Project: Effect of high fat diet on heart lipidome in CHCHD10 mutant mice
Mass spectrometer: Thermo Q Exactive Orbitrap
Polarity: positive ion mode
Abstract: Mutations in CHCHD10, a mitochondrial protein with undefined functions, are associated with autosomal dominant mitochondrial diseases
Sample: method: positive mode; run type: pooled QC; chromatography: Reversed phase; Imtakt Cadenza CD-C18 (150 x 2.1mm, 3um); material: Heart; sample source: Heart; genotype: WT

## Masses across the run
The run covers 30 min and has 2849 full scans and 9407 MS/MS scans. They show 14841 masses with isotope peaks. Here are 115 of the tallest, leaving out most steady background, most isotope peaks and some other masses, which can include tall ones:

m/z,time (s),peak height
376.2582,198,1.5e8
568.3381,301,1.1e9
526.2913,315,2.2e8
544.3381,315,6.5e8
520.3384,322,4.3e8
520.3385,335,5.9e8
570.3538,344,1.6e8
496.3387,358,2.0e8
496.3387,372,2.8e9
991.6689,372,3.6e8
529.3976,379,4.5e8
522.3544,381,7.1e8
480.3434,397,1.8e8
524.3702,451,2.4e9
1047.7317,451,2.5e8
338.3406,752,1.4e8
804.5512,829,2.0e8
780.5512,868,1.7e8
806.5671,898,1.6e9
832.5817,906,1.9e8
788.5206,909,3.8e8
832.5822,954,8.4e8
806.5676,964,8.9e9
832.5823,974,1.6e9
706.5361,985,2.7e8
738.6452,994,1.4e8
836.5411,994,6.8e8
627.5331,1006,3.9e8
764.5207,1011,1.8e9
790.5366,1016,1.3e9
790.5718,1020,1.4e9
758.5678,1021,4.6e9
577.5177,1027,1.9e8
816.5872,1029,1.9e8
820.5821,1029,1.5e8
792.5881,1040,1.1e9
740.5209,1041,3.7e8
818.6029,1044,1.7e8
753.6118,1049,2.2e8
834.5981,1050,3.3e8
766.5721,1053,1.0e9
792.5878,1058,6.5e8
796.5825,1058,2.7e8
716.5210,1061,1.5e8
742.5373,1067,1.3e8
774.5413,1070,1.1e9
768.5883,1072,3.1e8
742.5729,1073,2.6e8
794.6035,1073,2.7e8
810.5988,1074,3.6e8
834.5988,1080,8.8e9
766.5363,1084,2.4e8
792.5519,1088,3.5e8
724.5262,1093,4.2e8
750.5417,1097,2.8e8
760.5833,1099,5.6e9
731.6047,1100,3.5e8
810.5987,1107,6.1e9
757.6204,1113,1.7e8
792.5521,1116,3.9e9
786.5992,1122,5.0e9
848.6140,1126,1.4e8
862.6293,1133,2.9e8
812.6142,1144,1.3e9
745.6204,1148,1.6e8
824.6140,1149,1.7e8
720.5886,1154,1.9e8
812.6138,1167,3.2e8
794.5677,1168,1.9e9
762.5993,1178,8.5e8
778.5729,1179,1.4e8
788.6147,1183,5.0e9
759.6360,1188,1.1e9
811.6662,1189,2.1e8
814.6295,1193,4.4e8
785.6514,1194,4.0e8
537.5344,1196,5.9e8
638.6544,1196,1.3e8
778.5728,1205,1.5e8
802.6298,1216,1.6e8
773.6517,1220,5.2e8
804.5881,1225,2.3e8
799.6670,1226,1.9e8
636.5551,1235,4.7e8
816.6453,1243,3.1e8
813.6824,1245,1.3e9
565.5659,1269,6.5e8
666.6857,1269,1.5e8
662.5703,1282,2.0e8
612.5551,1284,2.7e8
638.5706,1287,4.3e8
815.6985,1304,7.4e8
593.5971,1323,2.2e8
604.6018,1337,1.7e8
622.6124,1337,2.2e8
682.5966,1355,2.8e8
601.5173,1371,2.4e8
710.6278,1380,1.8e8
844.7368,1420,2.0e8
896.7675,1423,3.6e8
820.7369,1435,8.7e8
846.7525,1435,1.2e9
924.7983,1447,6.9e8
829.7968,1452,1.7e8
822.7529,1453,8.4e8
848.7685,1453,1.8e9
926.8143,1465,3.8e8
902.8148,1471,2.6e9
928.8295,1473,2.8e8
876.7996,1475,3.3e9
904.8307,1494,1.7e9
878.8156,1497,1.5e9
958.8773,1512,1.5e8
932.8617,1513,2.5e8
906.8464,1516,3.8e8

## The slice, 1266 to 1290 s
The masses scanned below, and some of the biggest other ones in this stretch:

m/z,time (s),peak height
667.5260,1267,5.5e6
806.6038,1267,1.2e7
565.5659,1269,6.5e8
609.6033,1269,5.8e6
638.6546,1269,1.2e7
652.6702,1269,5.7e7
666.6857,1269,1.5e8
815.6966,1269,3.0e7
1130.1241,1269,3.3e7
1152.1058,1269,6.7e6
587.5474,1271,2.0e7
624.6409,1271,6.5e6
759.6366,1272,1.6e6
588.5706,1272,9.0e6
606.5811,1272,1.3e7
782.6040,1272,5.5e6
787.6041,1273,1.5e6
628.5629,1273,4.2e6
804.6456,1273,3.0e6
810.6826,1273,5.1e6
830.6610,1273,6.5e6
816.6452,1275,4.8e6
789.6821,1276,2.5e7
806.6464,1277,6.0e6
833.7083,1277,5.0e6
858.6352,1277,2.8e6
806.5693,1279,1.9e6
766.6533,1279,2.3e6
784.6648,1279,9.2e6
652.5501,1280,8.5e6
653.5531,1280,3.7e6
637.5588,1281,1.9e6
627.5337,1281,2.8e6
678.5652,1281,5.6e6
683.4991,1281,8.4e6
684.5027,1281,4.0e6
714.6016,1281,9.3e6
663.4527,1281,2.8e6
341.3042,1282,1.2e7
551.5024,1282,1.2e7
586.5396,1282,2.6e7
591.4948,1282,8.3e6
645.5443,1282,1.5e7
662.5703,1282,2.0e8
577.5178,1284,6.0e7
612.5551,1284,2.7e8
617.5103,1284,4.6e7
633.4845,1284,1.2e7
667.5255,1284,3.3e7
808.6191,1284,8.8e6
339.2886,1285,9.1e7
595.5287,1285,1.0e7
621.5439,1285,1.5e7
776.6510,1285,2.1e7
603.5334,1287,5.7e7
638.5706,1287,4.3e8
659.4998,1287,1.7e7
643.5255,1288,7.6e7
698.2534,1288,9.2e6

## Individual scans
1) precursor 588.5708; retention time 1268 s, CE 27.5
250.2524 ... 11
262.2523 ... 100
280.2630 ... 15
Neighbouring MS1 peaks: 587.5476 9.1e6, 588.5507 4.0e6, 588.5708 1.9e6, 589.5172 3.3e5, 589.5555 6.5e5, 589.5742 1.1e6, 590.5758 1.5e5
Tentatively the lipid Cer 39:2;O2 (C39H75NO3, [M+H-H2O]+). The spectrum may be mixed.
Peak assignments:
- m/z 250.2524 C17H32N+
- m/z 262.2523 C18H32N+
- m/z 280.2630 C18H34NO+

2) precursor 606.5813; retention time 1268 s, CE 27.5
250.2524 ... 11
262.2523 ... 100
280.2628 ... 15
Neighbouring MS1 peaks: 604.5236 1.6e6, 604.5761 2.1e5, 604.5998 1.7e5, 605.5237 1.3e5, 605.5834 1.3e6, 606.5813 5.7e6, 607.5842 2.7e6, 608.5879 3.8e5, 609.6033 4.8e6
Tentatively the lipid Cer 39:2;O2 (C39H75NO3, [M+H]+).
Peak assignments:
- m/z 250.2524 C17H32N+
- m/z 262.2523 C18H32N+
- m/z 280.2628 C18H34NO+

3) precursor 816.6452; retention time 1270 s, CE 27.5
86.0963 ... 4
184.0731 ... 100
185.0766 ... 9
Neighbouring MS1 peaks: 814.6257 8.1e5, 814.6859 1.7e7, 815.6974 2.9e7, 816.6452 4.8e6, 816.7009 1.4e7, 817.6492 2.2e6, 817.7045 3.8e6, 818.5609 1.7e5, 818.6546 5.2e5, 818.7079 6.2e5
Ion C46H91NO8P+, likely [M+H]+ of C46H90NO8P; structure open.

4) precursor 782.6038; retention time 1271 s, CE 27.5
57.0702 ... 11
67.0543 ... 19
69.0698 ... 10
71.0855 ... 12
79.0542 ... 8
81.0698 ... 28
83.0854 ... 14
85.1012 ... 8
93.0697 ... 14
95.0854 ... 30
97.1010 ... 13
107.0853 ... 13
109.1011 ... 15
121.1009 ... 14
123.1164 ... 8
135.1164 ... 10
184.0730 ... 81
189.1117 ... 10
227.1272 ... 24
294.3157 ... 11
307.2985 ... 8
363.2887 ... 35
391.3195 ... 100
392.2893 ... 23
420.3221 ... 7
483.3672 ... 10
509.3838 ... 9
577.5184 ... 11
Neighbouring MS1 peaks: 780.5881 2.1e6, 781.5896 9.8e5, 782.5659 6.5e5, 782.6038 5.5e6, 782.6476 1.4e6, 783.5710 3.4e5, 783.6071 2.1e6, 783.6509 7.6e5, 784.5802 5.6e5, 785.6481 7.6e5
The ion is C45H85NO7P+. Likely class: Glycerophospholipids.
Peak assignments:
- m/z 57.0702 C4H9+
- m/z 67.0543 C5H7+
- m/z 69.0698 C5H9+
- m/z 71.0855 C5H11+
- m/z 79.0542 C6H7+
- m/z 81.0698 C6H9+
- m/z 83.0854 C6H11+
- m/z 85.1012 C6H13+
- m/z 93.0697 C7H9+
- m/z 95.0854 C7H11+
- m/z 97.1010 C7H13+
- m/z 107.0853 C8H11+
- m/z 109.1011 C8H13+
- m/z 121.1009 C9H13+
- m/z 123.1164 C9H15+
- m/z 135.1164 C10H15+
- m/z 189.1117 C9H17O4+
- m/z 227.1272 C12H19O4+
- m/z 294.3157 C20H40N+
- m/z 307.2985 C21H39O+
- m/z 363.2887 C23H39O3+
- m/z 391.3195 C25H43O3+
- m/z 420.3221 C22H47NO4P+
- m/z 577.5184 C37H69O4+

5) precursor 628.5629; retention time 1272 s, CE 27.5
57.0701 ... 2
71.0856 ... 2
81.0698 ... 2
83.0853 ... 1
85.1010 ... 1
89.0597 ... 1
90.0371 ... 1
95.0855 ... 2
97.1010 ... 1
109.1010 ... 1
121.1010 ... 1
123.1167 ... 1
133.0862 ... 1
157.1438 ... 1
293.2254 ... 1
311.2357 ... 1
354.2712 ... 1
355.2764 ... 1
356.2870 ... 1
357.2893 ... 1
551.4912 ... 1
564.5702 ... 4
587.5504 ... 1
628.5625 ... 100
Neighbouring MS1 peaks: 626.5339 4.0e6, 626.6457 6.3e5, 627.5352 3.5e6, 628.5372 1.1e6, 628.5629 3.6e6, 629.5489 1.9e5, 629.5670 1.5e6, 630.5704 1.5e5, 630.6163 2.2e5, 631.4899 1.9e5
Elutes with scan 2, and the two masses fit one molecule, C39H75NO3, as [M+H]+ there and [M+Na]+ here. Tentatively the lipid Cer 39:2;O2 (C39H75NO3, [M+Na]+). This ion alone may not settle the call.
Peak assignments:
- m/z 57.0701 C4H9+
- m/z 71.0856 C5H11+
- m/z 81.0698 C6H9+
- m/z 83.0853 C6H11+
- m/z 85.1010 C6H13+
- m/z 95.0855 C7H11+
- m/z 97.1010 C7H13+
- m/z 109.1010 C8H13+
- m/z 121.1010 C9H13+
- m/z 123.1167 C9H15+
- m/z 564.5702 C37H74NO2+
- m/z 628.5625 C39H75NNaO3+ (precursor)

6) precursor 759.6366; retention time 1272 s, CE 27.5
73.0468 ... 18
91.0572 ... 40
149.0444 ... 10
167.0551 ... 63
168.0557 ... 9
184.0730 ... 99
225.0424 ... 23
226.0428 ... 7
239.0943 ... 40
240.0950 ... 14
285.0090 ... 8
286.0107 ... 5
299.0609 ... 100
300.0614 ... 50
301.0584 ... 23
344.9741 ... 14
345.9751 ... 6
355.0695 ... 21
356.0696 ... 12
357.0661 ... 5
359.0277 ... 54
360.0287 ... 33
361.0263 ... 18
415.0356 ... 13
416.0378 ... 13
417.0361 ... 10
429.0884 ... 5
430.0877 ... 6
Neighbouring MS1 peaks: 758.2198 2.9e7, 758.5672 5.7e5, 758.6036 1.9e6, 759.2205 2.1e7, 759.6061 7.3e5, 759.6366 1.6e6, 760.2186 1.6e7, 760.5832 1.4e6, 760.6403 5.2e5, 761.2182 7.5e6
Small ions: 149.0444 C5H9O5+. The spectrum may be mixed.

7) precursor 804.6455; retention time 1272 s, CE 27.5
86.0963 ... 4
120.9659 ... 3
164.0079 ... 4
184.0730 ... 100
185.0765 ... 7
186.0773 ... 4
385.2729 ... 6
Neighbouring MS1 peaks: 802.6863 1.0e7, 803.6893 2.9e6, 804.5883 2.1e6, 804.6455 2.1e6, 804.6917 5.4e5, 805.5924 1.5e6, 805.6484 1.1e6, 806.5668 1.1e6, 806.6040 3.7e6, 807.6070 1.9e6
Likely the lipid PC 37:0 (C45H90NO8P, [M+H]+). The spectrum may be mixed.
Peak assignments:
- m/z 385.2729 C25H37O3+

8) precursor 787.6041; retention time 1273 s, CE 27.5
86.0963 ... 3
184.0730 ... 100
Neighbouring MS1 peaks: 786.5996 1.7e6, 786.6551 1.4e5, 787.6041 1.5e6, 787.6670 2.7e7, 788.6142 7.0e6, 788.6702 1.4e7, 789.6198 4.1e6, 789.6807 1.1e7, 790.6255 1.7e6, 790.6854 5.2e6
Best ion formula, uncertain: C44H85NO8P+. The selected precursor is its M+1 isotope peak. The spectrum may be mixed.

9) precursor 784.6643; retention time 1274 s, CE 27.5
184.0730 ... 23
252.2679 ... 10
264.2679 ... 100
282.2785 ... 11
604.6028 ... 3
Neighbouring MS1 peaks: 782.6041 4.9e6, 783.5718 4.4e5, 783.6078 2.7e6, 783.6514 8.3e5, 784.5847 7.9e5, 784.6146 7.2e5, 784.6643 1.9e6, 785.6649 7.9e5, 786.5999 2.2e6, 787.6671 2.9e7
Fragments are those of a hexosylceramide. Mass fits HexCer 18:1;O2/22:0, C46H89NO8, as [M+H]+.
Peak assignments:
- m/z 252.2679 C17H34N+
- m/z 264.2679 C18H34N+
- m/z 282.2785 C18H36NO+

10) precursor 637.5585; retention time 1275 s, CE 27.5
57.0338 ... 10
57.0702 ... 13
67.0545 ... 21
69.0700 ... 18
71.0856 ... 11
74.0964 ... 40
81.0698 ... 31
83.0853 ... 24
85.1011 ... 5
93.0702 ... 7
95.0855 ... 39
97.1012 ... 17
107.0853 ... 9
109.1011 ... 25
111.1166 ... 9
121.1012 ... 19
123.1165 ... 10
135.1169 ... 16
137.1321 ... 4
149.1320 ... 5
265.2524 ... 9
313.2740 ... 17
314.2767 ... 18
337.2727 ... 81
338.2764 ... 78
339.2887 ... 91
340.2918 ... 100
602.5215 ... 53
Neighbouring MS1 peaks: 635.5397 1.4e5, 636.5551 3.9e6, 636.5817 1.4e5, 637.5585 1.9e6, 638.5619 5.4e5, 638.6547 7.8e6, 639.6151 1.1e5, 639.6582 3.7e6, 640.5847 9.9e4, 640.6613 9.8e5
The ion is C39H74NO5+. The selected precursor is its M+1 isotope peak.

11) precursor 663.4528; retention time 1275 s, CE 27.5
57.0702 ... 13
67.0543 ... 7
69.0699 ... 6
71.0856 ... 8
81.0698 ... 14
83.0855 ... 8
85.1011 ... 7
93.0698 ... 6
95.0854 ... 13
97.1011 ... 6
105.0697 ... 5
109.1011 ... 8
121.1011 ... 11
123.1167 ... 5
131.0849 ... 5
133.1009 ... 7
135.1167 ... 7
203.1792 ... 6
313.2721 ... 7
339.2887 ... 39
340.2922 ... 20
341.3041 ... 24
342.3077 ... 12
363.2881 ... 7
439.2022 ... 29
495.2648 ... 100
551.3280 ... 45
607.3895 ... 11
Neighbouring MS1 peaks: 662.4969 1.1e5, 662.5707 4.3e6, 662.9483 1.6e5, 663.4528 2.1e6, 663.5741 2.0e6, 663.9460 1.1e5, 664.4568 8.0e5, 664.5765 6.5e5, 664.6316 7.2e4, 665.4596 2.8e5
Ion C42H64O4P+, likely [M+H]+ of C42H63O4P; structure open. The spectrum may be mixed.
Peak assignments:
- m/z 57.0702 C4H9+
- m/z 67.0543 C5H7+
- m/z 69.0699 C5H9+
- m/z 71.0856 C5H11+
- m/z 81.0698 C6H9+
- m/z 83.0855 C6H11+
- m/z 85.1011 C6H13+
- m/z 93.0698 C7H9+
- m/z 95.0854 C7H11+
- m/z 97.1011 C7H13+
- m/z 105.0697 C8H9+
- m/z 109.1011 C8H13+
- m/z 121.1011 C9H13+
- m/z 123.1167 C9H15+
- m/z 131.0849 C10H11+
- m/z 133.1009 C10H13+
- m/z 135.1167 C10H15+
- m/z 203.1792 C15H23+
- m/z 439.2022 C26H32O4P+
- m/z 495.2648 C30H40O4P+
- m/z 551.3280 C34H48O4P+
- m/z 607.3895 C38H56O4P+

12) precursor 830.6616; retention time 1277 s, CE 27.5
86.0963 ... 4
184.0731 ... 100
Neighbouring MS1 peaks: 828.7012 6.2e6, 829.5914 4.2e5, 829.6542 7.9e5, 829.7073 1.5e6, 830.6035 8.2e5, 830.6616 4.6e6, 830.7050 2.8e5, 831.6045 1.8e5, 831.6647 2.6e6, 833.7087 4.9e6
[M+H]+ of PC 39:1, C47H92NO8P (rule-based lipid annotation).

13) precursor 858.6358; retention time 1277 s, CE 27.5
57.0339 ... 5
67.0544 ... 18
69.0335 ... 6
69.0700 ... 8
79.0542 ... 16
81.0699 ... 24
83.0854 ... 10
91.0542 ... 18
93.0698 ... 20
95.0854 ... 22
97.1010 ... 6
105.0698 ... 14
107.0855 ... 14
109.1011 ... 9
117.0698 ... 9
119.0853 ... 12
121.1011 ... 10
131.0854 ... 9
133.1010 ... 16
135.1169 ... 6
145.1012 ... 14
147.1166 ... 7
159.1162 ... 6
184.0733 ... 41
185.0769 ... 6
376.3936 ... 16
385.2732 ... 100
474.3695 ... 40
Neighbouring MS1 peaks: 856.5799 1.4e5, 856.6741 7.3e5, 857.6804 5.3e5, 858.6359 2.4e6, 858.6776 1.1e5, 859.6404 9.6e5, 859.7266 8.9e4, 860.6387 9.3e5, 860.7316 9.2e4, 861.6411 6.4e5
The ion is C51H89NO7P+.
Peak assignments:
- m/z 57.0339 C3H5O+
- m/z 67.0544 C5H7+
- m/z 69.0335 C4H5O+
- m/z 69.0700 C5H9+
- m/z 79.0542 C6H7+
- m/z 81.0699 C6H9+
- m/z 83.0854 C6H11+
- m/z 91.0542 C7H7+
- m/z 93.0698 C7H9+
- m/z 95.0854 C7H11+
- m/z 97.1010 C7H13+
- m/z 105.0698 C8H9+
- m/z 107.0855 C8H11+
- m/z 109.1011 C8H13+
- m/z 117.0698 C9H9+
- m/z 119.0853 C9H11+
- m/z 121.1011 C9H13+
- m/z 131.0854 C10H11+
- m/z 133.1010 C10H13+
- m/z 135.1169 C10H15+
- m/z 145.1012 C11H13+
- m/z 147.1166 C11H15+
- m/z 159.1162 C12H15+
- m/z 376.3936 C26H50N+
- m/z 385.2732 C25H37O3+
- m/z 474.3695 C26H53NO4P+

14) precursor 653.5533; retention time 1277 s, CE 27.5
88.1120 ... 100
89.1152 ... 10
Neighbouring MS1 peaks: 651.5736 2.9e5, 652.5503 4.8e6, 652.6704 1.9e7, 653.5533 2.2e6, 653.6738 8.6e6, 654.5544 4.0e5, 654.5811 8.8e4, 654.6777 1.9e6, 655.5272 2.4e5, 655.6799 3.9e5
The ion is C39H74NO6+. The selected precursor is its M+1 isotope peak. The spectrum may be mixed.

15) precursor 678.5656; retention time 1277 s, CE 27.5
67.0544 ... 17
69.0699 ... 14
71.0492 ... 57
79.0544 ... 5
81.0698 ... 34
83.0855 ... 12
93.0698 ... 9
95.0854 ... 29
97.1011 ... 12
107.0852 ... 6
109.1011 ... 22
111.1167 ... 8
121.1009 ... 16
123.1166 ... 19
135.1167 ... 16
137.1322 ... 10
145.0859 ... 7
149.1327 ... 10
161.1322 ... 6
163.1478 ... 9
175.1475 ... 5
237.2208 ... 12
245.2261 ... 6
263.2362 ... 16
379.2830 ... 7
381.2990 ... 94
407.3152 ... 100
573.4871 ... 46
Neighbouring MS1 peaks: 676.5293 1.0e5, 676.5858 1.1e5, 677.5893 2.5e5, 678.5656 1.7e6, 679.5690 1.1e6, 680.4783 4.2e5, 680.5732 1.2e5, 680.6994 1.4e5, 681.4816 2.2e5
Ion C41H76NO6+, likely [M+NH4]+ of C41H72O6; structure open. Likely class: Glycerolipids.
Peak assignments:
- m/z 67.0544 C5H7+
- m/z 69.0699 C5H9+
- m/z 71.0492 C4H7O+
- m/z 79.0544 C6H7+
- m/z 81.0698 C6H9+
- m/z 83.0855 C6H11+
- m/z 93.0698 C7H9+
- m/z 95.0854 C7H11+
- m/z 97.1011 C7H13+
- m/z 107.0852 C8H11+
- m/z 109.1011 C8H13+
- m/z 111.1167 C8H15+
- m/z 121.1009 C9H13+
- m/z 123.1166 C9H15+
- m/z 135.1167 C10H15+
- m/z 137.1322 C10H17+
- m/z 145.0859 C7H13O3+
- m/z 149.1327 C11H17+
- m/z 161.1322 C12H17+
- m/z 163.1478 C12H19+
- m/z 175.1475 C13H19+
- m/z 237.2208 C16H29O+
- m/z 245.2261 C18H29+
- m/z 263.2362 C18H31O+
- m/z 379.2830 C23H39O4+
- m/z 381.2990 C23H41O4+
- m/z 407.3152 C25H43O4+
- m/z 573.4871 C37H65O4+

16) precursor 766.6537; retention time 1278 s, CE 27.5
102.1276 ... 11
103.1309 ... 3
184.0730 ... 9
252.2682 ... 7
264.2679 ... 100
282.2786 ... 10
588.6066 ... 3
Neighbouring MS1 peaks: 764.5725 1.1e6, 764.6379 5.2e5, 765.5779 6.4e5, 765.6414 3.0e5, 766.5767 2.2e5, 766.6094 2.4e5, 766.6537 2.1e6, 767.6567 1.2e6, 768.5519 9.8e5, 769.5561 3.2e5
Ion C46H88NO7+, likely [M+H-H2O]+ of C46H89NO8; structure open.
Peak assignments:
- m/z 102.1276 C6H16N+
- m/z 252.2682 C17H34N+
- m/z 264.2679 C18H34N+
- m/z 282.2786 C18H36NO+

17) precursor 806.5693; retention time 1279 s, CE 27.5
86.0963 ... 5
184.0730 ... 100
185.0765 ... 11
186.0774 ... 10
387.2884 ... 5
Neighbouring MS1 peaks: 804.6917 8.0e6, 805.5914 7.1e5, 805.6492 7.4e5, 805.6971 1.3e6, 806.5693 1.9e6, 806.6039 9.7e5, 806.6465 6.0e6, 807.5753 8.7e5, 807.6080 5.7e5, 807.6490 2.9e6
Ion C46H81NO8P+, likely [M+H]+ of C46H80NO8P; structure open. Likely class: Glycerophospholipids.
Peak assignments:
- m/z 86.0963 C5H12N+
- m/z 387.2884 C25H39O3+

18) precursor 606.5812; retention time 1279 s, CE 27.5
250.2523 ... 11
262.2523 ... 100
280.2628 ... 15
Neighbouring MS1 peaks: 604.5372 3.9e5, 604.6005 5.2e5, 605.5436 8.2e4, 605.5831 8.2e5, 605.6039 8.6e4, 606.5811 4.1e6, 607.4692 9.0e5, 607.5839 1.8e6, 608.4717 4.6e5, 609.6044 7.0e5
Tentatively the lipid Cer 39:2;O2 (C39H75NO3, [M+H]+).
Peak assignments:
- m/z 250.2523 C17H32N+
- m/z 262.2523 C18H32N+
- m/z 280.2628 C18H34NO+

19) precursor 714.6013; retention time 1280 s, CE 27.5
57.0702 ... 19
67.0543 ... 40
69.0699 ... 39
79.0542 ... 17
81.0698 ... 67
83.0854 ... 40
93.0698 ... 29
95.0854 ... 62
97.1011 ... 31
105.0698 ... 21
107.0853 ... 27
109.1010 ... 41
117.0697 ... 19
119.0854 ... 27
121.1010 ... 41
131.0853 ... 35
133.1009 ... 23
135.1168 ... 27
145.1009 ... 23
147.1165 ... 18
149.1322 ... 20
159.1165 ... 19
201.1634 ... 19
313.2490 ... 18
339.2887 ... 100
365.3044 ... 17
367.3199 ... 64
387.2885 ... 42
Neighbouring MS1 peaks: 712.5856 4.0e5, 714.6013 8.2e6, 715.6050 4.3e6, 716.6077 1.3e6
Ion C45H80NO5+, likely [M+NH4]+ of C45H76O5; structure open. Likely class: Glycerolipids.
Peak assignments:
- m/z 57.0702 C4H9+
- m/z 67.0543 C5H7+
- m/z 69.0699 C5H9+
- m/z 79.0542 C6H7+
- m/z 81.0698 C6H9+
- m/z 83.0854 C6H11+
- m/z 93.0698 C7H9+
- m/z 95.0854 C7H11+
- m/z 97.1011 C7H13+
- m/z 105.0698 C8H9+
- m/z 107.0853 C8H11+
- m/z 109.1010 C8H13+
- m/z 117.0697 C9H9+
- m/z 119.0854 C9H11+
- m/z 121.1010 C9H13+
- m/z 131.0853 C10H11+
- m/z 133.1009 C10H13+
- m/z 135.1168 C10H15+
- m/z 145.1009 C11H13+
- m/z 147.1165 C11H15+
- m/z 149.1322 C11H17+
- m/z 159.1165 C12H15+
- m/z 201.1634 C15H21+
- m/z 339.2887 C21H39O3+
- m/z 365.3044 C23H41O3+
- m/z 367.3199 C23H43O3+
- m/z 387.2885 C25H39O3+

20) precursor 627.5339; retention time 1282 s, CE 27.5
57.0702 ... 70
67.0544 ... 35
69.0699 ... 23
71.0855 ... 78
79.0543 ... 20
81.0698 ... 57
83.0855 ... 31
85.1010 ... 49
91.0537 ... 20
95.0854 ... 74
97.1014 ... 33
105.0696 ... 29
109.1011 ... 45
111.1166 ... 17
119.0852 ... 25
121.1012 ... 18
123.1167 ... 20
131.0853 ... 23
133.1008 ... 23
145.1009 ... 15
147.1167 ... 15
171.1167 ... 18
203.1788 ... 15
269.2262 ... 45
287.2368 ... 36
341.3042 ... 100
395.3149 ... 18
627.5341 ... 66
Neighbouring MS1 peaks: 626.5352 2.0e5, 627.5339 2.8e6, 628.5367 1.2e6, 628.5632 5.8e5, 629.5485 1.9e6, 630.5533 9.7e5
Best ion formula, uncertain: C41H71O4+.
Peak assignments:
- m/z 57.0702 C4H9+
- m/z 67.0544 C5H7+
- m/z 69.0699 C5H9+
- m/z 71.0855 C5H11+
- m/z 79.0543 C6H7+
- m/z 81.0698 C6H9+
- m/z 83.0855 C6H11+
- m/z 85.1010 C6H13+
- m/z 91.0537 C7H7+
- m/z 95.0854 C7H11+
- m/z 97.1014 C7H13+
- m/z 105.0696 C8H9+
- m/z 109.1011 C8H13+
- m/z 111.1166 C8H15+
- m/z 119.0852 C9H11+
- m/z 121.1012 C9H13+
- m/z 123.1167 C9H15+
- m/z 131.0853 C10H11+
- m/z 133.1008 C10H13+
- m/z 145.1009 C11H13+
- m/z 147.1167 C11H15+
- m/z 171.1167 C13H15+
- m/z 203.1788 C15H23+
- m/z 269.2262 C20H29+
- m/z 287.2368 C20H31O+
- m/z 341.3042 C21H41O3+
- m/z 395.3149 C24H43O4+
- m/z 627.5341 C41H71O4+ (precursor)

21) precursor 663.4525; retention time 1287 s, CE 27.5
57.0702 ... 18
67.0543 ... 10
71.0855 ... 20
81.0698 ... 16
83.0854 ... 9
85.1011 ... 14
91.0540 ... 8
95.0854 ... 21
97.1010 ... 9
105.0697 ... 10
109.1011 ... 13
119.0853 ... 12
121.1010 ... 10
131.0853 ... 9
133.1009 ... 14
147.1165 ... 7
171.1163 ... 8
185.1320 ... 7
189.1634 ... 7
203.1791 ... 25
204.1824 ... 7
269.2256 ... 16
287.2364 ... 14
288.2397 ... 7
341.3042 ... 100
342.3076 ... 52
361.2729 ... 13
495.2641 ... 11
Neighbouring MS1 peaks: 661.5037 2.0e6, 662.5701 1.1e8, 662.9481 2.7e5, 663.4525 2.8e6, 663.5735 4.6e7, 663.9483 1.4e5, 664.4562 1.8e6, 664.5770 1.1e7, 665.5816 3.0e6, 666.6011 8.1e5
Ion C42H64O4P+, likely [M+H]+ of C42H63O4P; structure open. A better scan would help confirm this. The spectrum may be mixed.
Peak assignments:
- m/z 57.0702 C4H9+
- m/z 67.0543 C5H7+
- m/z 71.0855 C5H11+
- m/z 81.0698 C6H9+
- m/z 83.0854 C6H11+
- m/z 85.1011 C6H13+
- m/z 91.0540 C7H7+
- m/z 95.0854 C7H11+
- m/z 97.1010 C7H13+
- m/z 105.0697 C8H9+
- m/z 109.1011 C8H13+
- m/z 119.0853 C9H11+
- m/z 121.1010 C9H13+
- m/z 131.0853 C10H11+
- m/z 133.1009 C10H13+
- m/z 147.1165 C11H15+
- m/z 171.1163 C13H15+
- m/z 185.1320 C14H17+
- m/z 189.1634 C14H21+
- m/z 203.1791 C15H23+
- m/z 269.2256 C20H29+
- m/z 287.2364 C20H31O+
- m/z 495.2641 C30H40O4P+

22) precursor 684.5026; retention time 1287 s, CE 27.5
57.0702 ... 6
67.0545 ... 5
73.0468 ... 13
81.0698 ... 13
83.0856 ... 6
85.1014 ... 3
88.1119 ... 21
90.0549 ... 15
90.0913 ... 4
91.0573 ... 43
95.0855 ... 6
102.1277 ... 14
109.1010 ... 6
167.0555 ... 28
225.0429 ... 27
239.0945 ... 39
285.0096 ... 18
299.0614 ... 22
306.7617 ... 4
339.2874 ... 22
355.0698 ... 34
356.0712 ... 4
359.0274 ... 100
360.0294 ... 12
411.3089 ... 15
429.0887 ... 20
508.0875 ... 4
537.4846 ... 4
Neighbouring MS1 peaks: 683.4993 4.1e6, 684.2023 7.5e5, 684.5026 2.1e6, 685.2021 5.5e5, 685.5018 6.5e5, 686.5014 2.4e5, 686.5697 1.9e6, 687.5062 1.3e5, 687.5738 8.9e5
Reads as siloxane background ion.

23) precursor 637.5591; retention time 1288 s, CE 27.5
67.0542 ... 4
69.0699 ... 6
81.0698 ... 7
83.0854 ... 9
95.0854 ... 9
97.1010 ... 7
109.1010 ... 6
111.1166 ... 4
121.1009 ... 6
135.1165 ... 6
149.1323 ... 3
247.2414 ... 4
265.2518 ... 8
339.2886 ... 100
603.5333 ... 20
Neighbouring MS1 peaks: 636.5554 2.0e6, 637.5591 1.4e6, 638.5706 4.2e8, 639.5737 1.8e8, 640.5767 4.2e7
Best ion formula, uncertain: C39H74NO5+.

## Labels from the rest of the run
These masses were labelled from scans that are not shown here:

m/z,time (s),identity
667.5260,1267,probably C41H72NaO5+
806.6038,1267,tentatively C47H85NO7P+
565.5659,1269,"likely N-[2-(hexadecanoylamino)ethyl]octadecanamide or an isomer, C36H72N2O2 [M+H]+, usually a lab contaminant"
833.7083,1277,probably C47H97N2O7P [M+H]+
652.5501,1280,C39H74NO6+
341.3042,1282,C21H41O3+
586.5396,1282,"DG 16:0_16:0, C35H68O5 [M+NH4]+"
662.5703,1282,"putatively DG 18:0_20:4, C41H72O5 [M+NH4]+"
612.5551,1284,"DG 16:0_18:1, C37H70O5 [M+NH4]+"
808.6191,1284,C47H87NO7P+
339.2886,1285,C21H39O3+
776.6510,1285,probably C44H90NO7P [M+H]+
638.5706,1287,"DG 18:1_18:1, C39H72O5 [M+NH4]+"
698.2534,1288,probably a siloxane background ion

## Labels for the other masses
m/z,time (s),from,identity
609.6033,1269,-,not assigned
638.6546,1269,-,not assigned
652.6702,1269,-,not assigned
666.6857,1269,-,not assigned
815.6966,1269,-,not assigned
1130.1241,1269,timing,"probably [2M+H]+ of the molecule that gives 565.5659 (likely N-[2-(hexadecanoylamino)ethyl]octadecanamide or an isomer), usually a lab contaminant"
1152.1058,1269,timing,"probably [2M+Na]+ of the molecule that gives 565.5659 (likely N-[2-(hexadecanoylamino)ethyl]octadecanamide or an isomer), usually a lab contaminant"
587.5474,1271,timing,"probably [M+Na]+ of the molecule that gives 565.5659 (likely N-[2-(hexadecanoylamino)ethyl]octadecanamide or an isomer), usually a lab contaminant"
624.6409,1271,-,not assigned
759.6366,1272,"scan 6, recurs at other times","not assigned (perhaps background, or a peak's tail)"
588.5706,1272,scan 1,"tentatively Cer 39:2;O2, C39H75NO3 [M+H-H2O]+ (the spectrum may be mixed)"
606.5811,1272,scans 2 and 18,"tentatively Cer 39:2;O2, C39H75NO3 [M+H]+"
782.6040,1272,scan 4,C45H85NO7P+
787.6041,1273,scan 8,perhaps an isotope peak of C44H85NO8P+
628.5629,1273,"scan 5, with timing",probably [M+Na]+ of the molecule that gives 606.5811 (tentatively Cer 39:2;O2)
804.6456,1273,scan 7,"likely PC 37:0, C45H90NO8P [M+H]+ (the spectrum may be mixed)"
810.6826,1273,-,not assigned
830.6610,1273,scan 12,"PC 39:1, C47H92NO8P [M+H]+"
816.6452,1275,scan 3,probably C46H90NO8P [M+H]+
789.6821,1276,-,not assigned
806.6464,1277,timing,probably [M+Na]+ of the molecule that gives 784.6648 (HexCer 18:1;O2/22:0)
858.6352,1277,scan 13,C51H89NO7P+
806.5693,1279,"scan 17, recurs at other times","probably C46H80NO8P [M+H]+ (perhaps background, or a peak's tail)"
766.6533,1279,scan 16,probably C46H89NO8 [M+H-H2O]+
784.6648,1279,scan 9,"HexCer 18:1;O2/22:0, C46H89NO8 [M+H]+"
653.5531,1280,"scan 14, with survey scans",probably an isotope peak of 652.5501
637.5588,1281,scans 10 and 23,perhaps an isotope peak of C39H74NO5+
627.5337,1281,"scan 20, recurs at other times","tentatively C41H71O4+ (perhaps background, or a peak's tail)"
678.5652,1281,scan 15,probably C41H72O6 [M+NH4]+
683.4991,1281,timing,probably [M+K]+ of the molecule that gives 662.5703 (putatively DG 18:0_20:4)
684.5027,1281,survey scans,probably an isotope peak of 683.4991
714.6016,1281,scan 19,probably C45H76O5 [M+NH4]+
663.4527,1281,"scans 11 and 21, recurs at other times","probably C42H63O4P [M+H]+ (the spectrum may be mixed) (perhaps background, or a peak's tail)"
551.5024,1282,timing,probably [M+H-H2O]+ of the molecule that gives 586.5396 (DG 16:0_16:0)
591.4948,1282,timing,probably [M+Na]+ of the molecule that gives 586.5396 (DG 16:0_16:0)
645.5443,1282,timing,probably [M+H]+ of the molecule that gives 662.5703 (putatively DG 18:0_20:4)
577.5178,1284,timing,probably [M+H-H2O]+ of the molecule that gives 612.5551 (DG 16:0_18:1)
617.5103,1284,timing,probably [M+Na]+ of the molecule that gives 612.5551 (DG 16:0_18:1)
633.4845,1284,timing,probably [M+K]+ of the molecule that gives 612.5551 (DG 16:0_18:1)
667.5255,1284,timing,probably [M+Na]+ of the molecule that gives 662.5703 (putatively DG 18:0_20:4)
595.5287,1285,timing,probably [M+H]+ of the molecule that gives 612.5551 (DG 16:0_18:1)
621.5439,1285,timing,probably [M+H]+ of the molecule that gives 638.5706 (DG 18:1_18:1)
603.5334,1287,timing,probably [M+H-H2O]+ of the molecule that gives 638.5706 (DG 18:1_18:1)
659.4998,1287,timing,probably [M+K]+ of the molecule that gives 638.5706 (DG 18:1_18:1)
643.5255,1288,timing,probably [M+Na]+ of the molecule that gives 638.5706 (DG 18:1_18:1)

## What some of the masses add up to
- At 1269 s, 4 masses probably come from one molecule, likely N-[2-(hexadecanoylamino)ethyl]octadecanamide or an isomer (C36H72N2O2), usually a lab contaminant: 565.5659 [M+H]+, 587.5474 [M+Na]+, 1130.1241 [2M+H]+ and 1152.1058 [2M+Na]+.
- At 1272 s, 2 masses probably come from one molecule, tentatively Cer 39:2;O2 (C39H75NO3): 606.5811 [M+H]+ and 628.5629 [M+Na]+.
- At 1279 s, 2 masses probably come from one molecule, HexCer 18:1;O2/22:0 (C46H89NO8): 784.6648 [M+H]+ and 806.6464 [M+Na]+.
- At 1282 s, 4 masses probably come from one molecule, putatively DG 18:0_20:4 (C41H72O5): 662.5703 [M+NH4]+, 645.5443 [M+H]+, 667.5255 [M+Na]+ and 683.4991 [M+K]+.
- At 1282 s, 3 masses probably come from one molecule, DG 16:0_16:0 (C35H68O5): 586.5396 [M+NH4]+, 591.4948 [M+Na]+ and 551.5024 [M+H-H2O]+.
- At 1284 s, 5 masses probably come from one molecule, DG 16:0_18:1 (C37H70O5): 612.5551 [M+NH4]+, 595.5287 [M+H]+, 617.5103 [M+Na]+, 633.4845 [M+K]+ and 577.5178 [M+H-H2O]+.
- At 1287 s, 5 masses probably come from one molecule, DG 18:1_18:1 (C39H72O5): 638.5706 [M+NH4]+, 621.5439 [M+H]+, 643.5255 [M+Na]+, 659.4998 [M+K]+ and 603.5334 [M+H-H2O]+.